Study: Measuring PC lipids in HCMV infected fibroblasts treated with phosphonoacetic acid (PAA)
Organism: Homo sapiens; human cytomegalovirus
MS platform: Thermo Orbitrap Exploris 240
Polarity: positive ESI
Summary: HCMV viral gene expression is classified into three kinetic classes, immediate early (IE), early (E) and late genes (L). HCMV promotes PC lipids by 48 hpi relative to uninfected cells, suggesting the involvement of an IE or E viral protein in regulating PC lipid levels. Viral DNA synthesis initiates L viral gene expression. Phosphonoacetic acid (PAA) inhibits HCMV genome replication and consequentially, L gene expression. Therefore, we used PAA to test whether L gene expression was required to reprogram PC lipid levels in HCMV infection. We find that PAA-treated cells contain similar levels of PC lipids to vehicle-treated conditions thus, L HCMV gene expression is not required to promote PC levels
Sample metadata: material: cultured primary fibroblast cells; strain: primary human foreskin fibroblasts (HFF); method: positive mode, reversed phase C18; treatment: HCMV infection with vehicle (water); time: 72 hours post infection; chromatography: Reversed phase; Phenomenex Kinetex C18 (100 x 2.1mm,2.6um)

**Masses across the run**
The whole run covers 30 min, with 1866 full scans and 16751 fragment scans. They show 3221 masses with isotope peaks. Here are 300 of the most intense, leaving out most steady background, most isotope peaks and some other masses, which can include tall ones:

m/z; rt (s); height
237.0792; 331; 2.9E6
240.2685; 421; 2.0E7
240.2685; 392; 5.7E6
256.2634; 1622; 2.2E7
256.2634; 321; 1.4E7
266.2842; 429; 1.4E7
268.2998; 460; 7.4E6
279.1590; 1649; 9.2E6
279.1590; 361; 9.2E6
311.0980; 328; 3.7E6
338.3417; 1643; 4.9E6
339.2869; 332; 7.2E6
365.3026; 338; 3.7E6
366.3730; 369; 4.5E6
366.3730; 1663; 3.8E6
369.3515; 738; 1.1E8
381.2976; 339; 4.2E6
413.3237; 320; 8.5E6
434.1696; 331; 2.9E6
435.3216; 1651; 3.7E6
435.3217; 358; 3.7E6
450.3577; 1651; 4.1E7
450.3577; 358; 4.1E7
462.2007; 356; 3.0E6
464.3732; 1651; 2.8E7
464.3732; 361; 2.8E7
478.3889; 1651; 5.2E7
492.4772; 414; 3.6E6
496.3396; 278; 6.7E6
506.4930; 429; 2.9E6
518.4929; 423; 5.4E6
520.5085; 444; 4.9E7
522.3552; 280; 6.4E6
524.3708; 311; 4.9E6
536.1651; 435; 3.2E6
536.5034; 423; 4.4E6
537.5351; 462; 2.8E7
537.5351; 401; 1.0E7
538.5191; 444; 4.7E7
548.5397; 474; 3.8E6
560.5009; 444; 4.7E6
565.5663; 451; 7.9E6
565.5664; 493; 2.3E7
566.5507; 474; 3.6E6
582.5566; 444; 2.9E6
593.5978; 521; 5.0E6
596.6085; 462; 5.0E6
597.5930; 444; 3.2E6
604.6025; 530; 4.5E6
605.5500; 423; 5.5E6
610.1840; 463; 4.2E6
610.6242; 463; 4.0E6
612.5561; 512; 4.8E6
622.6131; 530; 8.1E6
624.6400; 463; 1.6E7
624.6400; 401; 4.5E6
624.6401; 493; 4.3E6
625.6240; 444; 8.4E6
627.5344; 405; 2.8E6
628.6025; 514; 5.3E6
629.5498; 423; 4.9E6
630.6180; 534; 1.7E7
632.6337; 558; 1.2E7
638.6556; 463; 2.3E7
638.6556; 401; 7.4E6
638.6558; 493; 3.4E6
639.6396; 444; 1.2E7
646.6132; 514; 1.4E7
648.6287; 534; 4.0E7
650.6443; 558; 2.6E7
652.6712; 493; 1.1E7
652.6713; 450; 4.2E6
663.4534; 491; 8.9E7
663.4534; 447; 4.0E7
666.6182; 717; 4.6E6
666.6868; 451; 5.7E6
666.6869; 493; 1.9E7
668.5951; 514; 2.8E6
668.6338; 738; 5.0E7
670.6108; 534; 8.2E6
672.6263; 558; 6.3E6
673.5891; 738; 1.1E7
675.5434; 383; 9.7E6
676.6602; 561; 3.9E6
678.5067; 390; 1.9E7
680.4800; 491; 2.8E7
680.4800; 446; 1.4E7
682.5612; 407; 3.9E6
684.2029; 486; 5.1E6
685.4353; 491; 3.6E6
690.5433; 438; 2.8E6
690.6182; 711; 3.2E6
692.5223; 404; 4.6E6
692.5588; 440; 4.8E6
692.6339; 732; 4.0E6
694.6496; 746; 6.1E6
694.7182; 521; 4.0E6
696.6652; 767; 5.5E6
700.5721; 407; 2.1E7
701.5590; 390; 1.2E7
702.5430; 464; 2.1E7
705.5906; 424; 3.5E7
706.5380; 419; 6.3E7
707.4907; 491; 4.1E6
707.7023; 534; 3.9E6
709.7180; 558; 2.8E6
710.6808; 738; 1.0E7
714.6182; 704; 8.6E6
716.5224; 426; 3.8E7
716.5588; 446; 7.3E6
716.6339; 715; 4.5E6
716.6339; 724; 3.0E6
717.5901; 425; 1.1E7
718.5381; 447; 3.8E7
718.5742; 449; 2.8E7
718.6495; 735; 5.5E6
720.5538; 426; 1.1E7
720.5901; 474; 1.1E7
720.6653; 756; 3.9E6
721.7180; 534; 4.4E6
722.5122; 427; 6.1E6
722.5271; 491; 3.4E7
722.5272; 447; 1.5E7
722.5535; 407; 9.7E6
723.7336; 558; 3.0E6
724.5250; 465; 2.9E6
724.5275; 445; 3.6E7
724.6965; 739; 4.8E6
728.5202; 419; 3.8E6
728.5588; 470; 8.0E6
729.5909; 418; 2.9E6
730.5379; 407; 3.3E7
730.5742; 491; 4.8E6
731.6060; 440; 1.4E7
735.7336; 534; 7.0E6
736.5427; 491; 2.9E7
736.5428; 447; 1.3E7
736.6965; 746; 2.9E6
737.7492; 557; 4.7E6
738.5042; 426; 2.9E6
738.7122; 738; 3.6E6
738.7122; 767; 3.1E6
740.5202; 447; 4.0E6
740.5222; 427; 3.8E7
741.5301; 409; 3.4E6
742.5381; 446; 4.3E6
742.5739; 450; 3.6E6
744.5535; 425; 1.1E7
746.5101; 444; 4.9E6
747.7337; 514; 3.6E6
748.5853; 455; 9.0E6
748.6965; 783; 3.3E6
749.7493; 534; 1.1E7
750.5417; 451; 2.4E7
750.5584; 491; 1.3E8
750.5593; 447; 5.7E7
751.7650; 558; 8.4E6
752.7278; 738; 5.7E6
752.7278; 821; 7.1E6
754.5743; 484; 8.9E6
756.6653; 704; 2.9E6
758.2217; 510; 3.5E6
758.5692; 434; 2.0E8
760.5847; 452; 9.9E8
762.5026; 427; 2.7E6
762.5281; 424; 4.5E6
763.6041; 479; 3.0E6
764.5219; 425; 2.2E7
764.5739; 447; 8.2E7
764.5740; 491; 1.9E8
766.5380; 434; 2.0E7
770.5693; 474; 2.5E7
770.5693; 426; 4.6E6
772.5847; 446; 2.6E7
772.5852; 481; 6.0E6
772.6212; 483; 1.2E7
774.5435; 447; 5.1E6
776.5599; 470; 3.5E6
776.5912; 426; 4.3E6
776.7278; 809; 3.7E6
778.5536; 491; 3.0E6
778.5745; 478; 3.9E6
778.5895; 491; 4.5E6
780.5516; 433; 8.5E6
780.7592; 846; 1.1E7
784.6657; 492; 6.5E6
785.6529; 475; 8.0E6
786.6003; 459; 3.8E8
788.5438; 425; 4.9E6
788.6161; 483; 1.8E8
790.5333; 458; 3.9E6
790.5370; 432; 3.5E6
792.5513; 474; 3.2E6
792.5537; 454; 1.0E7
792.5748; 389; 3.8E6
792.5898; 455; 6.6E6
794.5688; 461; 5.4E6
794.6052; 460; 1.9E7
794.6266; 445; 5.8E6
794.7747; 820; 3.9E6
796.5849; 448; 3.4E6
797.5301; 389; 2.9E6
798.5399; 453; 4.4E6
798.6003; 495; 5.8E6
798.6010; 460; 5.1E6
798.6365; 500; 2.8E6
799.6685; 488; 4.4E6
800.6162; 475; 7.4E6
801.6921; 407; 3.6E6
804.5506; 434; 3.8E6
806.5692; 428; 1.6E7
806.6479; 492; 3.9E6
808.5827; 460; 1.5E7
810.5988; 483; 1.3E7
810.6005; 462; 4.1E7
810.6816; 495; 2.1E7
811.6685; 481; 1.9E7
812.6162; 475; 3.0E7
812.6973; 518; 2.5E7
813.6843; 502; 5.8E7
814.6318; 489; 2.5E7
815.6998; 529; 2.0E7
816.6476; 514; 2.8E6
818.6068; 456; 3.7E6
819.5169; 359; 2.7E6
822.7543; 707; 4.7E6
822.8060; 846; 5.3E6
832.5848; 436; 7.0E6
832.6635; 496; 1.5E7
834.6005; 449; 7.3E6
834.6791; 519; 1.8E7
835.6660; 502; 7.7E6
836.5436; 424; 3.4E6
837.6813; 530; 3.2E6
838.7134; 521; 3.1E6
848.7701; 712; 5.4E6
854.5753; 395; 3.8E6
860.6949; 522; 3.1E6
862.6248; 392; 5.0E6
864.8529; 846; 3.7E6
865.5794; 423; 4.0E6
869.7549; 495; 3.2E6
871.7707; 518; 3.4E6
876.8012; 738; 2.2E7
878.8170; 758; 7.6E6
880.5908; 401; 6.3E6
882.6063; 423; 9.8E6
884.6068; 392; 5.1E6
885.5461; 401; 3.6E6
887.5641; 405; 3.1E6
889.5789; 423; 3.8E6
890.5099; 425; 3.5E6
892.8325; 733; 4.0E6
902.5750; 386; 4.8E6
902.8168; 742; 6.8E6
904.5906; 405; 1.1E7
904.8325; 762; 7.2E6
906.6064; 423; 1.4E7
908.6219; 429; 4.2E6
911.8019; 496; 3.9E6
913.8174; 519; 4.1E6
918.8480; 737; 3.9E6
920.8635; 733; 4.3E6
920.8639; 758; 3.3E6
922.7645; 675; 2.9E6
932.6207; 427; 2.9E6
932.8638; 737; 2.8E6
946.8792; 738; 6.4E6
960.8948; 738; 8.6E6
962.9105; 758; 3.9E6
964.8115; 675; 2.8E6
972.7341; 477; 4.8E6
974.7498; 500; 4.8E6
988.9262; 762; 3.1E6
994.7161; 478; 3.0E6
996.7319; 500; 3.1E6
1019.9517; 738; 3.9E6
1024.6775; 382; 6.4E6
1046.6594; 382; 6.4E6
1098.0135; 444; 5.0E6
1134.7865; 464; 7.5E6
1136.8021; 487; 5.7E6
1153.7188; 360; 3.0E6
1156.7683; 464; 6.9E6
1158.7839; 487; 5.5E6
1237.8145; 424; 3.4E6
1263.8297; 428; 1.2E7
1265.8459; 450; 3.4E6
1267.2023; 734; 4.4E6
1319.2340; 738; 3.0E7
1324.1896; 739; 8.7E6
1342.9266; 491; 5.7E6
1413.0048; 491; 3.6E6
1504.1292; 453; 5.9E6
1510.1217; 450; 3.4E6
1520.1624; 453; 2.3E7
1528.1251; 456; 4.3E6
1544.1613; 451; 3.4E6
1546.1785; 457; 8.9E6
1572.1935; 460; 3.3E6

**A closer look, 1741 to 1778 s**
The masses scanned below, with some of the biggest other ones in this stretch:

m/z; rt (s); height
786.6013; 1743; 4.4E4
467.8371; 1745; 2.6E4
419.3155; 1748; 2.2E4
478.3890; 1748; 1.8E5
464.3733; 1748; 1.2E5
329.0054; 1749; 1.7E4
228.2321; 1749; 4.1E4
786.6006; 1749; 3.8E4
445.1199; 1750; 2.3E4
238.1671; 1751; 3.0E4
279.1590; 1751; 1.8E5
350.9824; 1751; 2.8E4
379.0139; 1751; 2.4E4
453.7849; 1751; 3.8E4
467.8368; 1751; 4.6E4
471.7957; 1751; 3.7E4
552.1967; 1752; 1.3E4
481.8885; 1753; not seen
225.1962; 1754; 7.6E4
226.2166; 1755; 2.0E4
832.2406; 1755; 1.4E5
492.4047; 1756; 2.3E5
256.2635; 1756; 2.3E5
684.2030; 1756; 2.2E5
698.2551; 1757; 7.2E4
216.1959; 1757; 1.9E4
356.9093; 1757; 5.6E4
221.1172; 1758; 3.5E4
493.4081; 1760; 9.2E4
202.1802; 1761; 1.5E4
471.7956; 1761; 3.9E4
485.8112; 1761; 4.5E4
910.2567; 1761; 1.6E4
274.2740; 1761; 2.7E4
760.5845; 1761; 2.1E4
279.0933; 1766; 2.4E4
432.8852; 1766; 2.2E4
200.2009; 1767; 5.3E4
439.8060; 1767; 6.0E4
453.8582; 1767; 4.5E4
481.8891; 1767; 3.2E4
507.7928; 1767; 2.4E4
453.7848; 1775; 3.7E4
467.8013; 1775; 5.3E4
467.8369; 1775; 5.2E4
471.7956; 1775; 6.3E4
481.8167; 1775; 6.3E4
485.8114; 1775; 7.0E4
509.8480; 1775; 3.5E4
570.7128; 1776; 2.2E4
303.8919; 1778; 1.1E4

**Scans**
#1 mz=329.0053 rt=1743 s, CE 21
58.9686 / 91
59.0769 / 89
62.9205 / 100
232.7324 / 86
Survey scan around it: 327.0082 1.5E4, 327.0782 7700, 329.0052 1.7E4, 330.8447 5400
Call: Likely inorganic or metal-containing ion. Estimated probability 0.65.

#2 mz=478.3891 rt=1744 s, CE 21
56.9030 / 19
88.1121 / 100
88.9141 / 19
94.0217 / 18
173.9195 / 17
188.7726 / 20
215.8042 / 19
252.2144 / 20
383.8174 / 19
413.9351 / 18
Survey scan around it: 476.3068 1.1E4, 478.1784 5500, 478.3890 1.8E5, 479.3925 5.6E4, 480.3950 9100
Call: Tentative composition C29H52NO4+. Some main peaks are unassigned, so the spectrum may be mixed.

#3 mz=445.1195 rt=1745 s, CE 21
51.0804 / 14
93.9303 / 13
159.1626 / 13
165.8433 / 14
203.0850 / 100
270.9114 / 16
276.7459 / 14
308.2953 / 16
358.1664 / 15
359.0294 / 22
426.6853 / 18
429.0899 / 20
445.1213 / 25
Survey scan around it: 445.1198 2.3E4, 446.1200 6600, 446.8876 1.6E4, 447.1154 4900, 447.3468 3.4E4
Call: Likely siloxane background ion. This scan alone may not settle the call. Estimated probability 0.93.

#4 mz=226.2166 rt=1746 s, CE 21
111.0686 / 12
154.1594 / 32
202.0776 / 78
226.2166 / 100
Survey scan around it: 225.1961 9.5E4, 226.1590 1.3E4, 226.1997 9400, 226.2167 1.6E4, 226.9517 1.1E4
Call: Tentative composition C14H28NO+. This scan alone may not settle the call. The spectrum may be mixed.

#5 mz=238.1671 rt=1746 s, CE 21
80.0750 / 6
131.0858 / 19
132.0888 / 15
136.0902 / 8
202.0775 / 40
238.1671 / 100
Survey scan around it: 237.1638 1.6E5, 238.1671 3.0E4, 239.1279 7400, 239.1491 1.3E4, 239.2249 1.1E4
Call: Composition C18H21+; not identified further. The selected precursor is its M+1 isotope peak.

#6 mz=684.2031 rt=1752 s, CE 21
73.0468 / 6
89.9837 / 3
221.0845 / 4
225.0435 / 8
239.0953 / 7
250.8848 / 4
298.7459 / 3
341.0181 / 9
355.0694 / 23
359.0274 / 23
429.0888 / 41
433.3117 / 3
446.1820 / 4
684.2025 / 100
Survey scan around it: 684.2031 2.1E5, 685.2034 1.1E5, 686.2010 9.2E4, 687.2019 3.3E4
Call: Likely siloxane background ion. Estimated probability 0.95.

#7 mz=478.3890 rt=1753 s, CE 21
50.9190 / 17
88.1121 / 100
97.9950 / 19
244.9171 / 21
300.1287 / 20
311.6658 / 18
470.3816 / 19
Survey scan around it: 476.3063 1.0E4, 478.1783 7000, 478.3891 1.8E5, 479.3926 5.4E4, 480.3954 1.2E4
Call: Tentative composition C29H52NO4+. Some main peaks are unassigned, so the spectrum may be mixed.

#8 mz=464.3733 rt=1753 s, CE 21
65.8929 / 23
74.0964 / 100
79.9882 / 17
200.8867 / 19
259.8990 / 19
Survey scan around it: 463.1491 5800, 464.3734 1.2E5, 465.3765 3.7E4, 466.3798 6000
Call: Tentative composition C28H50NO4+. Estimated probability 0.89.
Peaks: 74.0964 C4H12N+

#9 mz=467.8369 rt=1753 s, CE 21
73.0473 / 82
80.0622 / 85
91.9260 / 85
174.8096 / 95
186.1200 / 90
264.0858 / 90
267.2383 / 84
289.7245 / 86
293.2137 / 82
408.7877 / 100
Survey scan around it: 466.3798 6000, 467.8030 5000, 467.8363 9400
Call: Likely inorganic or metal-containing ion. This scan alone may not settle the call. Estimated probability 0.78.

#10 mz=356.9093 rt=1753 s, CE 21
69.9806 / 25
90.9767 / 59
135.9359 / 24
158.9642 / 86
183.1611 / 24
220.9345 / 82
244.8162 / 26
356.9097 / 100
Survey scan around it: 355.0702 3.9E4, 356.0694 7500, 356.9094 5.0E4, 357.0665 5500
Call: Likely inorganic or metal-containing ion. Estimated probability 0.80.

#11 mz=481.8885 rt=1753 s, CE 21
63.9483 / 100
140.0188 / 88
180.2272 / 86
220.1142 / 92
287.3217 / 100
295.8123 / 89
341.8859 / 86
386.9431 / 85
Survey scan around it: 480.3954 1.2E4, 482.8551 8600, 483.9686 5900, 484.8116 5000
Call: Likely inorganic or metal-containing ion. This scan alone may not settle the call. Estimated probability 0.73.

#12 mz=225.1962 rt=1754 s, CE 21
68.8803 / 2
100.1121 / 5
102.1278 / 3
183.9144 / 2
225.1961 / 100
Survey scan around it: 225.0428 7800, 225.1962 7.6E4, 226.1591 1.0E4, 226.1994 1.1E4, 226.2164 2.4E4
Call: Likely formula C13H24N2O ([M+H]+, ion C13H25N2O+). Estimated probability 0.71.
Candidates for C13H24N2O [M+H]+, with the chance of each: Dicyclohexylurea, O=C(NC1CCCCC1)NC1CCCCC1: 0.36 | something else: 0.64
Peaks: 225.1961 precursor | 102.1278 C6H16N+ | 100.1121 C6H14N+

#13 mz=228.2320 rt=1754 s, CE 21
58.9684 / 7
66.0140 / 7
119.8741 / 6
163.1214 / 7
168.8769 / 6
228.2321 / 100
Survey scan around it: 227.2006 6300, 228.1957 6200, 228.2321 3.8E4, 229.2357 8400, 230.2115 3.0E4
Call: Composition C14H30NO+; not identified further. This scan alone may not settle the call.

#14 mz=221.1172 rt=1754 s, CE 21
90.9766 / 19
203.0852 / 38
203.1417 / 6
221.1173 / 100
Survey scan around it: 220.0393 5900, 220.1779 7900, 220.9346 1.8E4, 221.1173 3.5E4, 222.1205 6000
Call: Tentative composition C13H17O3+. Possibly formed in the source.

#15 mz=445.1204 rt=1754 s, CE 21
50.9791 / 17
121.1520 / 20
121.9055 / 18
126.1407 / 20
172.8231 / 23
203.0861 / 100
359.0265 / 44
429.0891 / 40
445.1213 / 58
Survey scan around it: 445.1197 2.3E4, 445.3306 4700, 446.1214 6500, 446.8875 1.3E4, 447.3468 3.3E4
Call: Likely siloxane background ion. This scan alone may not settle the call. Estimated probability 0.93.

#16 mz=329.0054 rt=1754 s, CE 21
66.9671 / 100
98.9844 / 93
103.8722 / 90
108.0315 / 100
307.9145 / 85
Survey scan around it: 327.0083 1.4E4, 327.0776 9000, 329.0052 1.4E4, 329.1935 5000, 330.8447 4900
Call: Likely inorganic or metal-containing ion. Estimated probability 0.65.

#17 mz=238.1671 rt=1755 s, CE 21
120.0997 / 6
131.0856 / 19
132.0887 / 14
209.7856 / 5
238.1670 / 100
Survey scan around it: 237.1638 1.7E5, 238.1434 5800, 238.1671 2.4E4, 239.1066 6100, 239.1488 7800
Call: Composition C18H21+; not identified further. The selected precursor is its M+1 isotope peak.

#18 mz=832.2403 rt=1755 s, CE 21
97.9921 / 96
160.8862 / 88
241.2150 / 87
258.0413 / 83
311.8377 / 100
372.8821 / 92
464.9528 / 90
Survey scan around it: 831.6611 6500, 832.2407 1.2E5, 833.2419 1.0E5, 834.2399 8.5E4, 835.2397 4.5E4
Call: Likely siloxane background ion. This scan alone may not settle the call. Estimated probability 0.93.

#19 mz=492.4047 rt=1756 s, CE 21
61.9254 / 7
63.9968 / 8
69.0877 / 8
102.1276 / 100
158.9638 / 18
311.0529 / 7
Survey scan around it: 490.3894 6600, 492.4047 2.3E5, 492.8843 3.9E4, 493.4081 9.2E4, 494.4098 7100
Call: Tentative composition C30H54NO4+. This scan alone may not settle the call. Estimated probability 0.83.
Peaks: 102.1276 C6H16N+

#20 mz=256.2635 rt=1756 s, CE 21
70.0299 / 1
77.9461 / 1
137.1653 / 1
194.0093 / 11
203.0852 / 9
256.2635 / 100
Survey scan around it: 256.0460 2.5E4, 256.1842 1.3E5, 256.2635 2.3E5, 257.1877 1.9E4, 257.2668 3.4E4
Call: Tentative composition C16H34NO+.

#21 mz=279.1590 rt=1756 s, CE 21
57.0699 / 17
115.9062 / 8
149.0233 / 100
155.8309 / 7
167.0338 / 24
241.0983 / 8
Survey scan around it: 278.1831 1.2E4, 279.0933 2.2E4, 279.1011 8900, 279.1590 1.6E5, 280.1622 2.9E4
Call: Tentatively MEHP, CCCCC(CC)COC(=O)c1ccccc1C(=O)O (C16H22O4, [M+H]+). Estimated probability 0.65. Class: Benzene and substituted derivatives.
Candidates for C16H22O4 [M+H]+, with the chance of each: MEHP, CCCCC(CC)COC(=O)c1ccccc1C(=O)O: 0.65 | Octyl hydrogen phthalate, CCCCCCCCOC(=O)c1ccccc1C(=O)O: 0.04 | something else: 0.31
Peaks: 167.0338 C8H7O4+ | 149.0233 C8H5O3+ | 57.0699 C4H9+

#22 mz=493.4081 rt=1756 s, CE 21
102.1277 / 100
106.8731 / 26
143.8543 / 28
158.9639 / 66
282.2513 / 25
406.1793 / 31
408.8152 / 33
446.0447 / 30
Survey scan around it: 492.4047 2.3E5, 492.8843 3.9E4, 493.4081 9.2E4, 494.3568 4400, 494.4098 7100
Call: Tentative composition C30H54NO4+. The selected precursor is its M+1 isotope peak.

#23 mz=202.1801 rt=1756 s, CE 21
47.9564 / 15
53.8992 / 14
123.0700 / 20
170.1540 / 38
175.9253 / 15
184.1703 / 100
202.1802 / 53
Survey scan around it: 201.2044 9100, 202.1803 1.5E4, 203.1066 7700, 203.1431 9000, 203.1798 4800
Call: Likely formula C11H23NO2 ([M+H]+, ion C11H24NO2+). Estimated probability 0.74.
Candidates for C11H23NO2 [M+H]+, with the chance of each: 11-aminoundecanoicacid, NCCCCCCCCCCC(=O)O: 0.35 | something else: 0.65
Peaks: 202.1802 precursor | 184.1703 C11H22NO+ (loss of H2O) | 170.1540 C10H20NO+ (loss of CH4O)

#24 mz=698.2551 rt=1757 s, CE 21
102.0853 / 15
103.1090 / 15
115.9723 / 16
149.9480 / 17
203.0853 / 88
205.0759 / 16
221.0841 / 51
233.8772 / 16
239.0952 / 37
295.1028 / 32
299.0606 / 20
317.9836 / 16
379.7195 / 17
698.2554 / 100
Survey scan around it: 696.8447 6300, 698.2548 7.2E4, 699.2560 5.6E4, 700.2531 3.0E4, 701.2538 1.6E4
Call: Likely siloxane background ion. This scan alone may not settle the call. Estimated probability 0.93.

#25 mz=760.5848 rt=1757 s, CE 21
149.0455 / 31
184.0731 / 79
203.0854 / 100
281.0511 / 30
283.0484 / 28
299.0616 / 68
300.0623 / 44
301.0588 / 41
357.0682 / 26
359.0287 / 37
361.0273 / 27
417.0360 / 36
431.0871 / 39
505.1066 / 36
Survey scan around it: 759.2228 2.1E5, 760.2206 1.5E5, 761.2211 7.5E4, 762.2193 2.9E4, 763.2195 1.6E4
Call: PC 34:1, C42H82NO8P, [M+H]+; phosphatidylcholine by its class-specific fragments.
Peaks: 203.0854 C16H11+ | 184.0731 C5H15NO4P+

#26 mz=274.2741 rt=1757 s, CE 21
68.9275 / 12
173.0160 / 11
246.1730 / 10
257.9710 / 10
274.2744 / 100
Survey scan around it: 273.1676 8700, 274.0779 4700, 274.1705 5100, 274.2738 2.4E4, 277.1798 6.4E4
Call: Tentative composition C16H36NO2+.

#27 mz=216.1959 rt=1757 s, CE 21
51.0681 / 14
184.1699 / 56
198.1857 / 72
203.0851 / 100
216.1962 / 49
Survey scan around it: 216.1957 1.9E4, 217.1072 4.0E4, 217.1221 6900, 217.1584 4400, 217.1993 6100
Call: Likely formula C12H25NO2 ([M+H]+, ion C12H26NO2+). Estimated probability 0.87.
Peaks: 216.1962 precursor | 198.1857 C12H24NO+ (loss of H2O) | 184.1699 C11H22NO+ (loss of CH4O)

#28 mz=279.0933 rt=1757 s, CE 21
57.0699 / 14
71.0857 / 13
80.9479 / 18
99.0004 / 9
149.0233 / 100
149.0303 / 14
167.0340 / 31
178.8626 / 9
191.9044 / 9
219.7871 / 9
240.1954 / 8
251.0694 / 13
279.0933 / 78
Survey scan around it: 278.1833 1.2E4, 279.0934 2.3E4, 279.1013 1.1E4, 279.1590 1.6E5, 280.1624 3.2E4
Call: Tentative composition C18H16OP+. This spectrum alone may not be enough to confirm it. Some main peaks are unassigned, so the spectrum may be mixed. The spectrum may be mixed.

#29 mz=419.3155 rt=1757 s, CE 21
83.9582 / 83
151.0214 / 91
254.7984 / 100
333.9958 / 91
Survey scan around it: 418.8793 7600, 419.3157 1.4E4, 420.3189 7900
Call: Tentative composition C26H43O4+. This scan alone may not settle the call. Some main peaks are unassigned, so the spectrum may be mixed.

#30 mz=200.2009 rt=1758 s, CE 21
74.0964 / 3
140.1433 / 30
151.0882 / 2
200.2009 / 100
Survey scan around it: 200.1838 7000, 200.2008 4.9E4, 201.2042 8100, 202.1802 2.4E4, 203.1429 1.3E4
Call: Composition C12H26NO+; not identified further. Estimated probability 0.98.
Peaks: 200.2009 precursor | 140.1433 C9H18N+ (loss of C3H8O) | 74.0964 C4H12N+

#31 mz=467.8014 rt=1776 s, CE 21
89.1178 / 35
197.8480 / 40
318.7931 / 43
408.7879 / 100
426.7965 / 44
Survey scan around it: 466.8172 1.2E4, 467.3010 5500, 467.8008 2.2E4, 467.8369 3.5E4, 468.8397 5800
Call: Likely inorganic or metal-containing ion. Estimated probability 0.65. The spectrum may be mixed.

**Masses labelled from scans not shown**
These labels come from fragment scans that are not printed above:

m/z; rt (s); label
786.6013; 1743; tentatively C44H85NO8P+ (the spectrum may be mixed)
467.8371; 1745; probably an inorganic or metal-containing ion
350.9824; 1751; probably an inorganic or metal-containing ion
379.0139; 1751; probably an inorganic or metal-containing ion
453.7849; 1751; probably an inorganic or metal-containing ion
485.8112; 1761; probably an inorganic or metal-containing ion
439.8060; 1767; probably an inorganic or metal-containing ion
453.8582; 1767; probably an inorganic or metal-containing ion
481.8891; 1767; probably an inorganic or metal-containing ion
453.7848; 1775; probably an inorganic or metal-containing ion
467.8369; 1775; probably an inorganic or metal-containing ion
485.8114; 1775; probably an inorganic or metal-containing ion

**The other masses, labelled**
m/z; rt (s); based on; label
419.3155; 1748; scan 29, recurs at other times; tentatively C26H43O4+ (the spectrum may be mixed) (perhaps background, or a peak's tail)
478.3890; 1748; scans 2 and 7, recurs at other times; tentatively C29H52NO4+ (the spectrum may be mixed) (perhaps background, or a peak's tail)
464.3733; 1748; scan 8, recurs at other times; tentatively C28H50NO4+ (perhaps background, or a peak's tail)
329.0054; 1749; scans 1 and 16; probably an inorganic or metal-containing ion
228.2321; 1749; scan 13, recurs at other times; probably C14H30NO+ (perhaps background, or a peak's tail)
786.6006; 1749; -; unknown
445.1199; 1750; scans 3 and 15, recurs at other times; probably a siloxane background ion (perhaps background, or a peak's tail)
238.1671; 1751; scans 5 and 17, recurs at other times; perhaps an isotope peak of C18H21+ (perhaps background, or a peak's tail)
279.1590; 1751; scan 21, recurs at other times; tentatively MEHP, C16H22O4 [M+H]+, usually a lab contaminant (perhaps background, or a peak's tail)
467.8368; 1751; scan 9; probably an inorganic or metal-containing ion
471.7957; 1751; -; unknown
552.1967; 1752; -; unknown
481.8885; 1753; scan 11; probably an inorganic or metal-containing ion (not in the survey scan, so doubtful)
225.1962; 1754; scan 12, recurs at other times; probably C13H24N2O [M+H]+ (perhaps background, or a peak's tail)
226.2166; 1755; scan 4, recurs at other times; tentatively C14H28NO+ (the spectrum may be mixed) (perhaps background, or a peak's tail)
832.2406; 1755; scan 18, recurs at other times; probably a siloxane background ion (perhaps background, or a peak's tail)
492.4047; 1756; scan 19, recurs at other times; tentatively C30H54NO4+ (perhaps background, or a peak's tail)
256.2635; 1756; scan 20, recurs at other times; tentatively C16H34NO+ (perhaps background, or a peak's tail)
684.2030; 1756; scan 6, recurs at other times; probably a siloxane background ion (perhaps background, or a peak's tail)
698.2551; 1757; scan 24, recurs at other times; probably a siloxane background ion (perhaps background, or a peak's tail)
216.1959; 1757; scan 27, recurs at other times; probably C12H25NO2 [M+H]+ (perhaps background, or a peak's tail)
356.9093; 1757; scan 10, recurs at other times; probably an inorganic or metal-containing ion (perhaps background, or a peak's tail)
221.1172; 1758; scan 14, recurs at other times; tentatively C13H17O3+ (perhaps background, or a peak's tail)
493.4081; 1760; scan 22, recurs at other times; perhaps an isotope peak of C30H54NO4+ (perhaps background, or a peak's tail)
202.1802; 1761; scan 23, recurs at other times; probably C11H23NO2 [M+H]+ (perhaps background, or a peak's tail)
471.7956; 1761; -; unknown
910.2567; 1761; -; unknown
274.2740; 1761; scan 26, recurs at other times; tentatively C16H36NO2+ (perhaps background, or a peak's tail)
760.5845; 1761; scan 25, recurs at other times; PC 34:1, C42H82NO8P [M+H]+ (perhaps background, or a peak's tail)
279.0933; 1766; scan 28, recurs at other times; tentatively C18H16OP+ (the spectrum may be mixed) (perhaps background, or a peak's tail)
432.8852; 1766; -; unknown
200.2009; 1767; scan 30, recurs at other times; C12H26NO+ (perhaps background, or a peak's tail)
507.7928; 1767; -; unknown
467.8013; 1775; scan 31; probably an inorganic or metal-containing ion
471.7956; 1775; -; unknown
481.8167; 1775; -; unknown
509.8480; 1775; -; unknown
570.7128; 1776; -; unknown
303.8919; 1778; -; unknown